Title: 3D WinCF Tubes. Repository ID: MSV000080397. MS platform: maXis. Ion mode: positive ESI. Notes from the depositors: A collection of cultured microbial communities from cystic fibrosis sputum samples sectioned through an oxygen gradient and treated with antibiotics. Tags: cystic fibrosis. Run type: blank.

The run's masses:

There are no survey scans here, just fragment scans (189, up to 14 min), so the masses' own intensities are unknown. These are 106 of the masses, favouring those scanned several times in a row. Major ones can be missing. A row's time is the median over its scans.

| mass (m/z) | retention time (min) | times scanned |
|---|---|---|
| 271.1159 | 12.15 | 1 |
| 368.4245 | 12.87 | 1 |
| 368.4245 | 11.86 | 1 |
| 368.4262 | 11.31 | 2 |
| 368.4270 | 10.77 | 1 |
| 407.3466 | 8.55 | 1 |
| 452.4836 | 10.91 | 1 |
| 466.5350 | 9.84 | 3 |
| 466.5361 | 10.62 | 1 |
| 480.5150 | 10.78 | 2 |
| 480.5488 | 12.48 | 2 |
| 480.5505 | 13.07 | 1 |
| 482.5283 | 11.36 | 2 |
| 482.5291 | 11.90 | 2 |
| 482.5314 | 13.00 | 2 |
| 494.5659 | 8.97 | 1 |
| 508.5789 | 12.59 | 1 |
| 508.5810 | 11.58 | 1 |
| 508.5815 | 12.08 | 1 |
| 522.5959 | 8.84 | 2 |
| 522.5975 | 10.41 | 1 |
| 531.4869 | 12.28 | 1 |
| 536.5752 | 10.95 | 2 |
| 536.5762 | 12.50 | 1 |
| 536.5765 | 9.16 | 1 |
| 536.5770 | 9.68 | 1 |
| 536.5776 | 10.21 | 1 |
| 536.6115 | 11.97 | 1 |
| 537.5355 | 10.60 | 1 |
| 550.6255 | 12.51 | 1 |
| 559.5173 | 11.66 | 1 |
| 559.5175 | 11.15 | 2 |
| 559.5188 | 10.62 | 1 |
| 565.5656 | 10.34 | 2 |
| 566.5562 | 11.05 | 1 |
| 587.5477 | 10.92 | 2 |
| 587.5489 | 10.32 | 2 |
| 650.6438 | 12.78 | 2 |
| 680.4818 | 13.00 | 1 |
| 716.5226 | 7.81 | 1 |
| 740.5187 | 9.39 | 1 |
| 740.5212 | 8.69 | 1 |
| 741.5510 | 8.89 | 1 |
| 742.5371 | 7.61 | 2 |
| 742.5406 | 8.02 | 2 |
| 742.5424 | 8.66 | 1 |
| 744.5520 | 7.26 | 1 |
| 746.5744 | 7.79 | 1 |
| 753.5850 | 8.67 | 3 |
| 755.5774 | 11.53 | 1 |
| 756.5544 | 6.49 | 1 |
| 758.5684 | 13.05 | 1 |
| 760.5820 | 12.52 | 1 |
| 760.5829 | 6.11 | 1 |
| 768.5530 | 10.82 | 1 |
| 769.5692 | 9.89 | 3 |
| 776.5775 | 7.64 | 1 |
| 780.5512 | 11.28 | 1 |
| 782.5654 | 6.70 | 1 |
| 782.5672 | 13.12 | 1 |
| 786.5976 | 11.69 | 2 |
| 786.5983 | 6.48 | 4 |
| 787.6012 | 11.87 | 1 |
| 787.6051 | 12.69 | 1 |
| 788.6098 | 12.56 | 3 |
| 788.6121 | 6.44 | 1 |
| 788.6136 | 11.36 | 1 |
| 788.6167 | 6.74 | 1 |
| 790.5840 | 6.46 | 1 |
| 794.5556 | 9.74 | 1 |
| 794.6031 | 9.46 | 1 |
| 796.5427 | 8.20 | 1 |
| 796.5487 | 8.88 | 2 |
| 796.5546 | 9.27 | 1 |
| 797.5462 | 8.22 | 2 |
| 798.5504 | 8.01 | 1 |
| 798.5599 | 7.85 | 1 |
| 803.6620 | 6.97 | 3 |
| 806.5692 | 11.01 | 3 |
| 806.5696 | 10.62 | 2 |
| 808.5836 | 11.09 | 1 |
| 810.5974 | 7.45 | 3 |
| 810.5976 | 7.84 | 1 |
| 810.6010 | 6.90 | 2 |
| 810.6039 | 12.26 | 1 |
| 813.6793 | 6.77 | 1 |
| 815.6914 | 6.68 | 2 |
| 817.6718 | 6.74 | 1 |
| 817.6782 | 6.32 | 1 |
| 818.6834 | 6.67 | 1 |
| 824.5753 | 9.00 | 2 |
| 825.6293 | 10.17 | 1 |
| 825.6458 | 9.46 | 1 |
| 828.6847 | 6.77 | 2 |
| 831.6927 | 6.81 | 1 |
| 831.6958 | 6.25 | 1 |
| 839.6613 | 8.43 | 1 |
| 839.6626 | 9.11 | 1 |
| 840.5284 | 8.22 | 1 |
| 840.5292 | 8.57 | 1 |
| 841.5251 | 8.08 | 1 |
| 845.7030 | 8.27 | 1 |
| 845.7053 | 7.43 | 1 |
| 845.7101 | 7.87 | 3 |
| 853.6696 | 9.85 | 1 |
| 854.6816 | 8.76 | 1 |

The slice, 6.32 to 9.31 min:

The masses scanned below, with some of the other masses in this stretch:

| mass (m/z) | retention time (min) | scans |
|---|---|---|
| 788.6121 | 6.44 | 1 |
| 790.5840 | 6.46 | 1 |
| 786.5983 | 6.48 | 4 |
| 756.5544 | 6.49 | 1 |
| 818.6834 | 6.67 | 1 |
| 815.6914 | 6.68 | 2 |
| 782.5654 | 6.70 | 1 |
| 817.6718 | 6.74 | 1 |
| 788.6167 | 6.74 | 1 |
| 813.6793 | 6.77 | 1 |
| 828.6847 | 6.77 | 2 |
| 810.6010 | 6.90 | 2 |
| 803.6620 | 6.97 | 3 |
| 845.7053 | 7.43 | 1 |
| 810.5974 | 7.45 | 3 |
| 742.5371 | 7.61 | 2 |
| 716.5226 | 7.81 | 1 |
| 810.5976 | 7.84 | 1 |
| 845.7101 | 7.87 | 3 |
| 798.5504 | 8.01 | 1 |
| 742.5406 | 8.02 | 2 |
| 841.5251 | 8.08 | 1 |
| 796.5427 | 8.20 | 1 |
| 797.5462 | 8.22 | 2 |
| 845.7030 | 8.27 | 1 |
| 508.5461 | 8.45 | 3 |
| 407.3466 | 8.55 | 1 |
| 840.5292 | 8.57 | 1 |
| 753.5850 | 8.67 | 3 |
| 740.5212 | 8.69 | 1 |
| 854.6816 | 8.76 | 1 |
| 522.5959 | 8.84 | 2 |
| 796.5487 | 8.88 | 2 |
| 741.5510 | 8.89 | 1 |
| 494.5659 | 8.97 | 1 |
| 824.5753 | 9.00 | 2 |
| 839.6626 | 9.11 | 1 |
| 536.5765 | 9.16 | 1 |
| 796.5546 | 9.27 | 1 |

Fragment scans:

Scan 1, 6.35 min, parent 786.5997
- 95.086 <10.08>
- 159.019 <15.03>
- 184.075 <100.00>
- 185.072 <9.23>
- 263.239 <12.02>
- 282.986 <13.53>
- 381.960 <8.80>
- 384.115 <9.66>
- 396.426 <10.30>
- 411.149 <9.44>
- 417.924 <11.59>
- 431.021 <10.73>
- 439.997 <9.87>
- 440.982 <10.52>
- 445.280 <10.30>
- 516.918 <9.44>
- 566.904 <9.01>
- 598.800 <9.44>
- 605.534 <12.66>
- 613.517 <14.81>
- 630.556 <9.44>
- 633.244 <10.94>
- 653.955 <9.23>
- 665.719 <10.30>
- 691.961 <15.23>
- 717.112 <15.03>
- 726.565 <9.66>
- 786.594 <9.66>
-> Tentative composition C44H85NO8P+.

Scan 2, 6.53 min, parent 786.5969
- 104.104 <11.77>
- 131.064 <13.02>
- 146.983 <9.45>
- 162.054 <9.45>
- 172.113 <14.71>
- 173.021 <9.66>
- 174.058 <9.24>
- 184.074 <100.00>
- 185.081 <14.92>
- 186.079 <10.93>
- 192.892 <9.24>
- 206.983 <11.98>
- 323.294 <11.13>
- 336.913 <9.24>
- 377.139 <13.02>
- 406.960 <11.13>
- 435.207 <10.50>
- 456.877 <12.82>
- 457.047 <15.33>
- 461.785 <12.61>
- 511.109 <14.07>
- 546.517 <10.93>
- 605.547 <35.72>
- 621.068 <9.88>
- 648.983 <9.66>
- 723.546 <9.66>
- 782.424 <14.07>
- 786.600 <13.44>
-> Tentative composition C44H85NO8P+. Likely class: Glycerophospholipids.

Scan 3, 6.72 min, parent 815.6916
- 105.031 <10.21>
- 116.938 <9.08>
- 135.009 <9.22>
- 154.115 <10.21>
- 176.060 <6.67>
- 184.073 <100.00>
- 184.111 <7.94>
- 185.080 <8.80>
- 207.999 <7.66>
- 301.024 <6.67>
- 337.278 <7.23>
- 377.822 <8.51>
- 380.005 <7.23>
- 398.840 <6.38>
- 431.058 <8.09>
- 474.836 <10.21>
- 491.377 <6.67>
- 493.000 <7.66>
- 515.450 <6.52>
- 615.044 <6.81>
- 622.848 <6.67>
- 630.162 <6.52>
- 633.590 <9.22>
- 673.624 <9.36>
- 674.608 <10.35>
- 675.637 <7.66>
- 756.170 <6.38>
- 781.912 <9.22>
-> Tentatively the lipid SM 42:1;O2 (C47H95N2O6P, [M+H]+). This scan alone may not settle the call.

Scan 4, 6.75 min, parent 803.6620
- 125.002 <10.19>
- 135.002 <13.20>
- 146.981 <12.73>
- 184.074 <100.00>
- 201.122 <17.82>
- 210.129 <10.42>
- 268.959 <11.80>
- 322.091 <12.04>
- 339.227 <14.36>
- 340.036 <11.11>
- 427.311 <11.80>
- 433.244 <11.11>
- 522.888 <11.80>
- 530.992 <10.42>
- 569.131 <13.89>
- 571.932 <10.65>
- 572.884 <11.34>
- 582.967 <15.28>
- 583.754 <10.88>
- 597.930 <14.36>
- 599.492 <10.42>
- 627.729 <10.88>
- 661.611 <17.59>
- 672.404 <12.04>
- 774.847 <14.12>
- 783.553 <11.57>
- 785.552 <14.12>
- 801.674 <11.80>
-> Tentative composition C45H92N2O7P+.

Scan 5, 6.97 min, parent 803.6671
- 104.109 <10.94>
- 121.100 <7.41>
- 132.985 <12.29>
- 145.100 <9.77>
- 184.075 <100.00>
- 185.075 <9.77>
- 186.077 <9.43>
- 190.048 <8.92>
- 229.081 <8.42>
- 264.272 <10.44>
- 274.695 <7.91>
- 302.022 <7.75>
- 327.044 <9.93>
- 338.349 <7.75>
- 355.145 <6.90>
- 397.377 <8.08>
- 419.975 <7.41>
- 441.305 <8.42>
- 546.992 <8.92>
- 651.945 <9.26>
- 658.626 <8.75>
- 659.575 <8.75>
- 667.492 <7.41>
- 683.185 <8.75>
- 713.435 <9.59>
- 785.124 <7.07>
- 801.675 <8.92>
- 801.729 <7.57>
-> Tentatively the lipid SM 40:0;O4 (C45H93N2O8P, [M+H-H2O]+).

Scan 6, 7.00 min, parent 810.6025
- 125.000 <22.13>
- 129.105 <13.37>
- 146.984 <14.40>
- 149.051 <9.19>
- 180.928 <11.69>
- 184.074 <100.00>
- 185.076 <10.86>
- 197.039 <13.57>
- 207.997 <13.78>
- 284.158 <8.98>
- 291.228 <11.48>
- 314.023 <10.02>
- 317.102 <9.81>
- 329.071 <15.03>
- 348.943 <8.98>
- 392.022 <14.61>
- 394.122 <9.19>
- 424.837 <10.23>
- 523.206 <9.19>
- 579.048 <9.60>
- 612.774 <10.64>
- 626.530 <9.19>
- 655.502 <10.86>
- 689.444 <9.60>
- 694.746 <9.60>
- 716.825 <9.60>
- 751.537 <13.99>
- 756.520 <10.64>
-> Likely the lipid PC 38:4 (C46H84NO8P, [M+H]+).

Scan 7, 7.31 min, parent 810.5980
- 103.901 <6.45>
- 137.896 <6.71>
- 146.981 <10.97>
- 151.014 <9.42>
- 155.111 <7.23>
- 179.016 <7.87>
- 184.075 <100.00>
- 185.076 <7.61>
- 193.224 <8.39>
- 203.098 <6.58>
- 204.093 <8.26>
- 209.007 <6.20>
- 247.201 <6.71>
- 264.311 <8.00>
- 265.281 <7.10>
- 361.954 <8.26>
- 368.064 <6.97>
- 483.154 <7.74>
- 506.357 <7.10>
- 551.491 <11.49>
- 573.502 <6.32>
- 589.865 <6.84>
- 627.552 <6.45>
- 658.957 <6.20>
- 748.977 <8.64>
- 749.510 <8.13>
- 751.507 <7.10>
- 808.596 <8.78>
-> Likely the lipid PC 38:4 (C46H84NO8P, [M+H]+).

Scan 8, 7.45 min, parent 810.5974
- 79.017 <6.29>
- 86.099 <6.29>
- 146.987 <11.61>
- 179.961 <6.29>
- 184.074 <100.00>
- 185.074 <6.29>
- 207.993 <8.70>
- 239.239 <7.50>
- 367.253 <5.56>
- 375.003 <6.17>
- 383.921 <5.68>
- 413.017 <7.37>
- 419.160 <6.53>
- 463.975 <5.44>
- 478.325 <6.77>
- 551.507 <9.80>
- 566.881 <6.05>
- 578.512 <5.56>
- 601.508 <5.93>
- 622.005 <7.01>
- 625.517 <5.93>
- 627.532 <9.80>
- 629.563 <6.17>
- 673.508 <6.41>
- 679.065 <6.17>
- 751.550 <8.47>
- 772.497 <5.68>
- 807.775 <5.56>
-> C46H85NO8P+; most likely C46H84NO8P as [M+H]+. No structure assigned. Likely class: Glycerophospholipids.

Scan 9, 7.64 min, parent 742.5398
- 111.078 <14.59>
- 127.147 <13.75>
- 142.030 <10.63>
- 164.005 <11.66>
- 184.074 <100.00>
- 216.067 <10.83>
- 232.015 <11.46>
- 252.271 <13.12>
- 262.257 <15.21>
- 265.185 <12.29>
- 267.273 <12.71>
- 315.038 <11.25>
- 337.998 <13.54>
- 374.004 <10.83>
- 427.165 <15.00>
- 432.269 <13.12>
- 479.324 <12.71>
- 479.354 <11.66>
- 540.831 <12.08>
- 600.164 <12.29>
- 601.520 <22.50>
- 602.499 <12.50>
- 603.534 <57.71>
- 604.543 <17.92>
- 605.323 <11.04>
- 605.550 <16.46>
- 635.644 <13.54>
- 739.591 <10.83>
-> Neutral losses: C2H8NO4P to 601.520. Tentative composition C41H77NO8P+. Likely class: Glycerophospholipids.

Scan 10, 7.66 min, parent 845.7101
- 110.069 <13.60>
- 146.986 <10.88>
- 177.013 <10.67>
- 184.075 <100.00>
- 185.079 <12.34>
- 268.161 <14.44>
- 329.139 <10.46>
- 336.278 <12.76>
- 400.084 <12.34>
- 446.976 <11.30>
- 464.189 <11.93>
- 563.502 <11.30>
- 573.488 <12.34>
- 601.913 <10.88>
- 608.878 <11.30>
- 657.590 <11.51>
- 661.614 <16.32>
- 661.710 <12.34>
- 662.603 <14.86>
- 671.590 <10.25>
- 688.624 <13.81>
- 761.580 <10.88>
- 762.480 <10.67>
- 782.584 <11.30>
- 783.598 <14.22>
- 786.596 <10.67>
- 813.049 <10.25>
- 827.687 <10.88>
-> Tentatively the lipid PC O-40:2 (C48H94NO7P, [M+NH4]+).

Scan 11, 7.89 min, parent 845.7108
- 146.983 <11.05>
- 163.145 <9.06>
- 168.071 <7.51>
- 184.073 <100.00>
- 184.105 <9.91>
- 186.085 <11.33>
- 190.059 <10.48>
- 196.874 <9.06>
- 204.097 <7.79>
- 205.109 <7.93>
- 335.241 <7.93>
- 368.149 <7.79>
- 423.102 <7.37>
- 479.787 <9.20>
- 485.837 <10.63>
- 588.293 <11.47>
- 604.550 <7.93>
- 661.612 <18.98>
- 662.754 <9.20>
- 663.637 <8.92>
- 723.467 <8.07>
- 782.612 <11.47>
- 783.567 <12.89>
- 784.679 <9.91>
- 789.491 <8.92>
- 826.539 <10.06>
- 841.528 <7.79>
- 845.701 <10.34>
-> Likely the lipid PC O-40:2 (C48H94NO7P, [M+NH4]+).

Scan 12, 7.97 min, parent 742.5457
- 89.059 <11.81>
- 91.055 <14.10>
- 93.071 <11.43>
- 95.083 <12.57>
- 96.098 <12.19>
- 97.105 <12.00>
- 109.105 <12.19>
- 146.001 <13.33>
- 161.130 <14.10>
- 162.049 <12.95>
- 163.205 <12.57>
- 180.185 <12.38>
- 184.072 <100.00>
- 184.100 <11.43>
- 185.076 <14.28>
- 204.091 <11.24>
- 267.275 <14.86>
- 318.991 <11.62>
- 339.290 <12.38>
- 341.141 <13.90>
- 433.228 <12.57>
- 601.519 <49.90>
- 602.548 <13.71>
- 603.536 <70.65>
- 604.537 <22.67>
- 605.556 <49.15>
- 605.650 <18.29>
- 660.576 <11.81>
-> Low-mass fragments fit 93.071 C7H9+, 91.055 C7H7+, 89.059 C4H9O2+. No confident formula. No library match.

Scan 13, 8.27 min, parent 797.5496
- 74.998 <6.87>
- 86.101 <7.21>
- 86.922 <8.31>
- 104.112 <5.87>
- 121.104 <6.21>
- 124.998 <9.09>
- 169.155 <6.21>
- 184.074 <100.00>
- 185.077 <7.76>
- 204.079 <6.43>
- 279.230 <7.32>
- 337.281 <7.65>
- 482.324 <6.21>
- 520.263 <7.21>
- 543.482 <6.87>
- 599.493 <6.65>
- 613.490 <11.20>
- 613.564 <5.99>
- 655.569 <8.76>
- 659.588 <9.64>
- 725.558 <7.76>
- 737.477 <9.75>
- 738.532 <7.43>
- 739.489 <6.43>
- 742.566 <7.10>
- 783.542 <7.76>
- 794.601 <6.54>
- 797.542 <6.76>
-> Tentatively the lipid PC 36:5;O (C44H78NO9P, [M+H]+). The selected precursor is its M+1 isotope peak.

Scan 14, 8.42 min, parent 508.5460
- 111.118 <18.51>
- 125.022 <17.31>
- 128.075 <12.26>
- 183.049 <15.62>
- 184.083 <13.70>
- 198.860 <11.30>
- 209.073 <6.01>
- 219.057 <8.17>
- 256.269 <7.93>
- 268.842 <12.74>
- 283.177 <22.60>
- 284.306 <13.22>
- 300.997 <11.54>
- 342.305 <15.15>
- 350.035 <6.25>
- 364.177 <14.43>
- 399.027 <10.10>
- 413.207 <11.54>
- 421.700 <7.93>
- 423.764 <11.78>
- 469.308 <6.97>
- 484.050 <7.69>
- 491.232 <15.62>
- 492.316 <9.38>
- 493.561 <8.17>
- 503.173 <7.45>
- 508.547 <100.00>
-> Tentative composition C34H70NO+. This scan alone may not settle the call. Some main peaks are unassigned, so the spectrum may be mixed.

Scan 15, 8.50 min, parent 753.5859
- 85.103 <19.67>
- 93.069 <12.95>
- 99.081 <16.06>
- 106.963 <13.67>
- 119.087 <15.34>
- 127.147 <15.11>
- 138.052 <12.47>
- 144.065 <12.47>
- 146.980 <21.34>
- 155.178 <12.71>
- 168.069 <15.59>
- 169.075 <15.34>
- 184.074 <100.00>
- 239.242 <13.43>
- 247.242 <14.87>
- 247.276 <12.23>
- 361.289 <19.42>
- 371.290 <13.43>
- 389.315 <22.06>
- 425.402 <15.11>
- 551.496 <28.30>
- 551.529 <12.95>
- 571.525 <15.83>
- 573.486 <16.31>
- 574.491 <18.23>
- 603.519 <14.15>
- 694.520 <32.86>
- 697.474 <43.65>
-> Tentative composition C43H82N2O6P+. This scan alone may not settle the call.

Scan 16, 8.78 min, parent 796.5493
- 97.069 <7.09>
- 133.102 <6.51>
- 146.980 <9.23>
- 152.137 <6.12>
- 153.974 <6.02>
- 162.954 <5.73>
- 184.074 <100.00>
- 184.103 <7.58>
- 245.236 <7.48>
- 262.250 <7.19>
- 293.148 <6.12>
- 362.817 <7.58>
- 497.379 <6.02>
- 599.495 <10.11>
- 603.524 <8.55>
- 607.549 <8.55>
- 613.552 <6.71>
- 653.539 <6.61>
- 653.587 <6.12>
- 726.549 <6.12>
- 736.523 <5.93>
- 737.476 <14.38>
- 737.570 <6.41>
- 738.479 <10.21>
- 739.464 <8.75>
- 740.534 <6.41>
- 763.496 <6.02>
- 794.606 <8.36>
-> Neutral losses: C3H9N to 737.476. C44H79NO9P+; most likely C44H78NO9P as [M+H]+. No structure assigned. Likely class: Glycerophospholipids.

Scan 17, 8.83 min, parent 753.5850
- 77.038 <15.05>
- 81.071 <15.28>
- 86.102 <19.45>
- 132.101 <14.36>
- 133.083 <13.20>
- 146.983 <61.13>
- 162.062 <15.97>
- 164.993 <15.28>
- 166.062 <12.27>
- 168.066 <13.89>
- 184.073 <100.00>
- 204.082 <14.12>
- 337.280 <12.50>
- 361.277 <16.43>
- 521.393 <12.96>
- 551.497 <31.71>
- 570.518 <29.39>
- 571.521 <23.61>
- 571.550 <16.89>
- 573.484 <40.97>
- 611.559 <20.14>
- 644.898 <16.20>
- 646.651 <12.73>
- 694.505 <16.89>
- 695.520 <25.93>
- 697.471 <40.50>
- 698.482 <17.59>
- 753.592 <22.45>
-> Neutral losses: C3H9N to 694.505. Tentative composition C43H82N2O6P+. This scan alone may not settle the call.

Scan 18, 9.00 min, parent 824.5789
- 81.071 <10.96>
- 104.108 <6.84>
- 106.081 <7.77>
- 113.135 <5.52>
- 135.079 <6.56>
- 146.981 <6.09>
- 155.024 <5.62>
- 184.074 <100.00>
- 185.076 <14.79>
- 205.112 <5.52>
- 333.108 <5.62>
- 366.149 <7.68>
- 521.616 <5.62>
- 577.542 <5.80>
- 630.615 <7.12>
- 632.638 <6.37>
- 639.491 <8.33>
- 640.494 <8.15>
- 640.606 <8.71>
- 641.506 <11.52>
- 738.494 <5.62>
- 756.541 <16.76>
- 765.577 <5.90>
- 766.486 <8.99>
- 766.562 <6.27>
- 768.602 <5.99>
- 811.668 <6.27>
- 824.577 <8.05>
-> C46H83NO9P+; most likely C46H82NO9P as [M+H]+. No structure assigned. Likely class: Glycerophospholipids.

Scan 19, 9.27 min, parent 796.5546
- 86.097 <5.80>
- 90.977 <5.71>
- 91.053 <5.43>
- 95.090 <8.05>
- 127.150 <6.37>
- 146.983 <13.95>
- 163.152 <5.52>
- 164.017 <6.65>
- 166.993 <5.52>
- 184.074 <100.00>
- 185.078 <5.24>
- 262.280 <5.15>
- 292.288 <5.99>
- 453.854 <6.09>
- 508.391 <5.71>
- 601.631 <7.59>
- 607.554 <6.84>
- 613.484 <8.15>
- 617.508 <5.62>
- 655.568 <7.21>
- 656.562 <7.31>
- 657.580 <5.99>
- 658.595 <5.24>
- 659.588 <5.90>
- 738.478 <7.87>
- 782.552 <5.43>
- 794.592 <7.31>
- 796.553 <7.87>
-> Tentatively the lipid PC 36:5;O (C44H78NO9P, [M+H]+). This scan alone may not settle the call.

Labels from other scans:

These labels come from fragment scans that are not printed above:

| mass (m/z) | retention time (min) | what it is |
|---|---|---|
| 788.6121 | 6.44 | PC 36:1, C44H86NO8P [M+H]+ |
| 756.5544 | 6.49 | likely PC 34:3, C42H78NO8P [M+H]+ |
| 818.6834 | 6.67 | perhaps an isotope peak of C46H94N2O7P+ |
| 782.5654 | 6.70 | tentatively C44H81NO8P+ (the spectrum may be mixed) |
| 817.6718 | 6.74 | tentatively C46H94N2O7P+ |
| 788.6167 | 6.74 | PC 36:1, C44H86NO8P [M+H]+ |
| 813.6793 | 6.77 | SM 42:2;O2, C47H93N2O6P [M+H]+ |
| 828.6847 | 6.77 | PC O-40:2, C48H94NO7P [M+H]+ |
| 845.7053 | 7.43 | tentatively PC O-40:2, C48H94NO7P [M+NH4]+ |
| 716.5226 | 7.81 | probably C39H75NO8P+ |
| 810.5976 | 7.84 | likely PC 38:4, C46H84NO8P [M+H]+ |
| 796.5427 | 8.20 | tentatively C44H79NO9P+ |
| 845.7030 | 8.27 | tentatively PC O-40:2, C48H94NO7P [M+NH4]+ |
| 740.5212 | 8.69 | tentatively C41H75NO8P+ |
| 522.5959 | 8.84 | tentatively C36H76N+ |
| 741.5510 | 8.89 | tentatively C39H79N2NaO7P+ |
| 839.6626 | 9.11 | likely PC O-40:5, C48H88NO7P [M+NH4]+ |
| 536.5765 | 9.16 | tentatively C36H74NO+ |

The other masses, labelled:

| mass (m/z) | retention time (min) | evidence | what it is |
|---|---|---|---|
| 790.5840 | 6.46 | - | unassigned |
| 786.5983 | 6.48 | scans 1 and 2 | tentatively C44H85NO8P+ |
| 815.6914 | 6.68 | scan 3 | tentatively SM 42:1;O2, C47H95N2O6P [M+H]+ |
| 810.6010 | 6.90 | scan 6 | likely PC 38:4, C46H84NO8P [M+H]+ |
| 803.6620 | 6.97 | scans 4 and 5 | tentatively SM 40:0;O4, C45H93N2O8P [M+H-H2O]+ |
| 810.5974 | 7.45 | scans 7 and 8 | likely PC 38:4, C46H84NO8P [M+H]+ |
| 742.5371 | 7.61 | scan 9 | tentatively C41H77NO8P+ |
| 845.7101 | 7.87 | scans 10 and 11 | likely PC O-40:2, C48H94NO7P [M+NH4]+ |
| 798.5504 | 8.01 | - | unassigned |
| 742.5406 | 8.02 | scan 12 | unassigned |
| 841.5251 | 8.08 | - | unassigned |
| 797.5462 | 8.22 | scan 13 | perhaps an isotope peak of C44H79NO9P+ |
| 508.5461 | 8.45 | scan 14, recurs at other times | tentatively C34H70NO+ (the spectrum may be mixed) (perhaps background, or a peak's tail) |
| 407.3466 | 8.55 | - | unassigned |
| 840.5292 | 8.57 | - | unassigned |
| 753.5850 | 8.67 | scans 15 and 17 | tentatively C43H82N2O6P+ |
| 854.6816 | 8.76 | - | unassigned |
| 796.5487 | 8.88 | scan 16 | probably C44H78NO9P [M+H]+ |
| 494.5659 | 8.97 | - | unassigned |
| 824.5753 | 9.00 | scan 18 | probably C46H82NO9P [M+H]+ |
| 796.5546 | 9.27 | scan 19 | tentatively PC 36:5;O, C44H78NO9P [M+H]+ |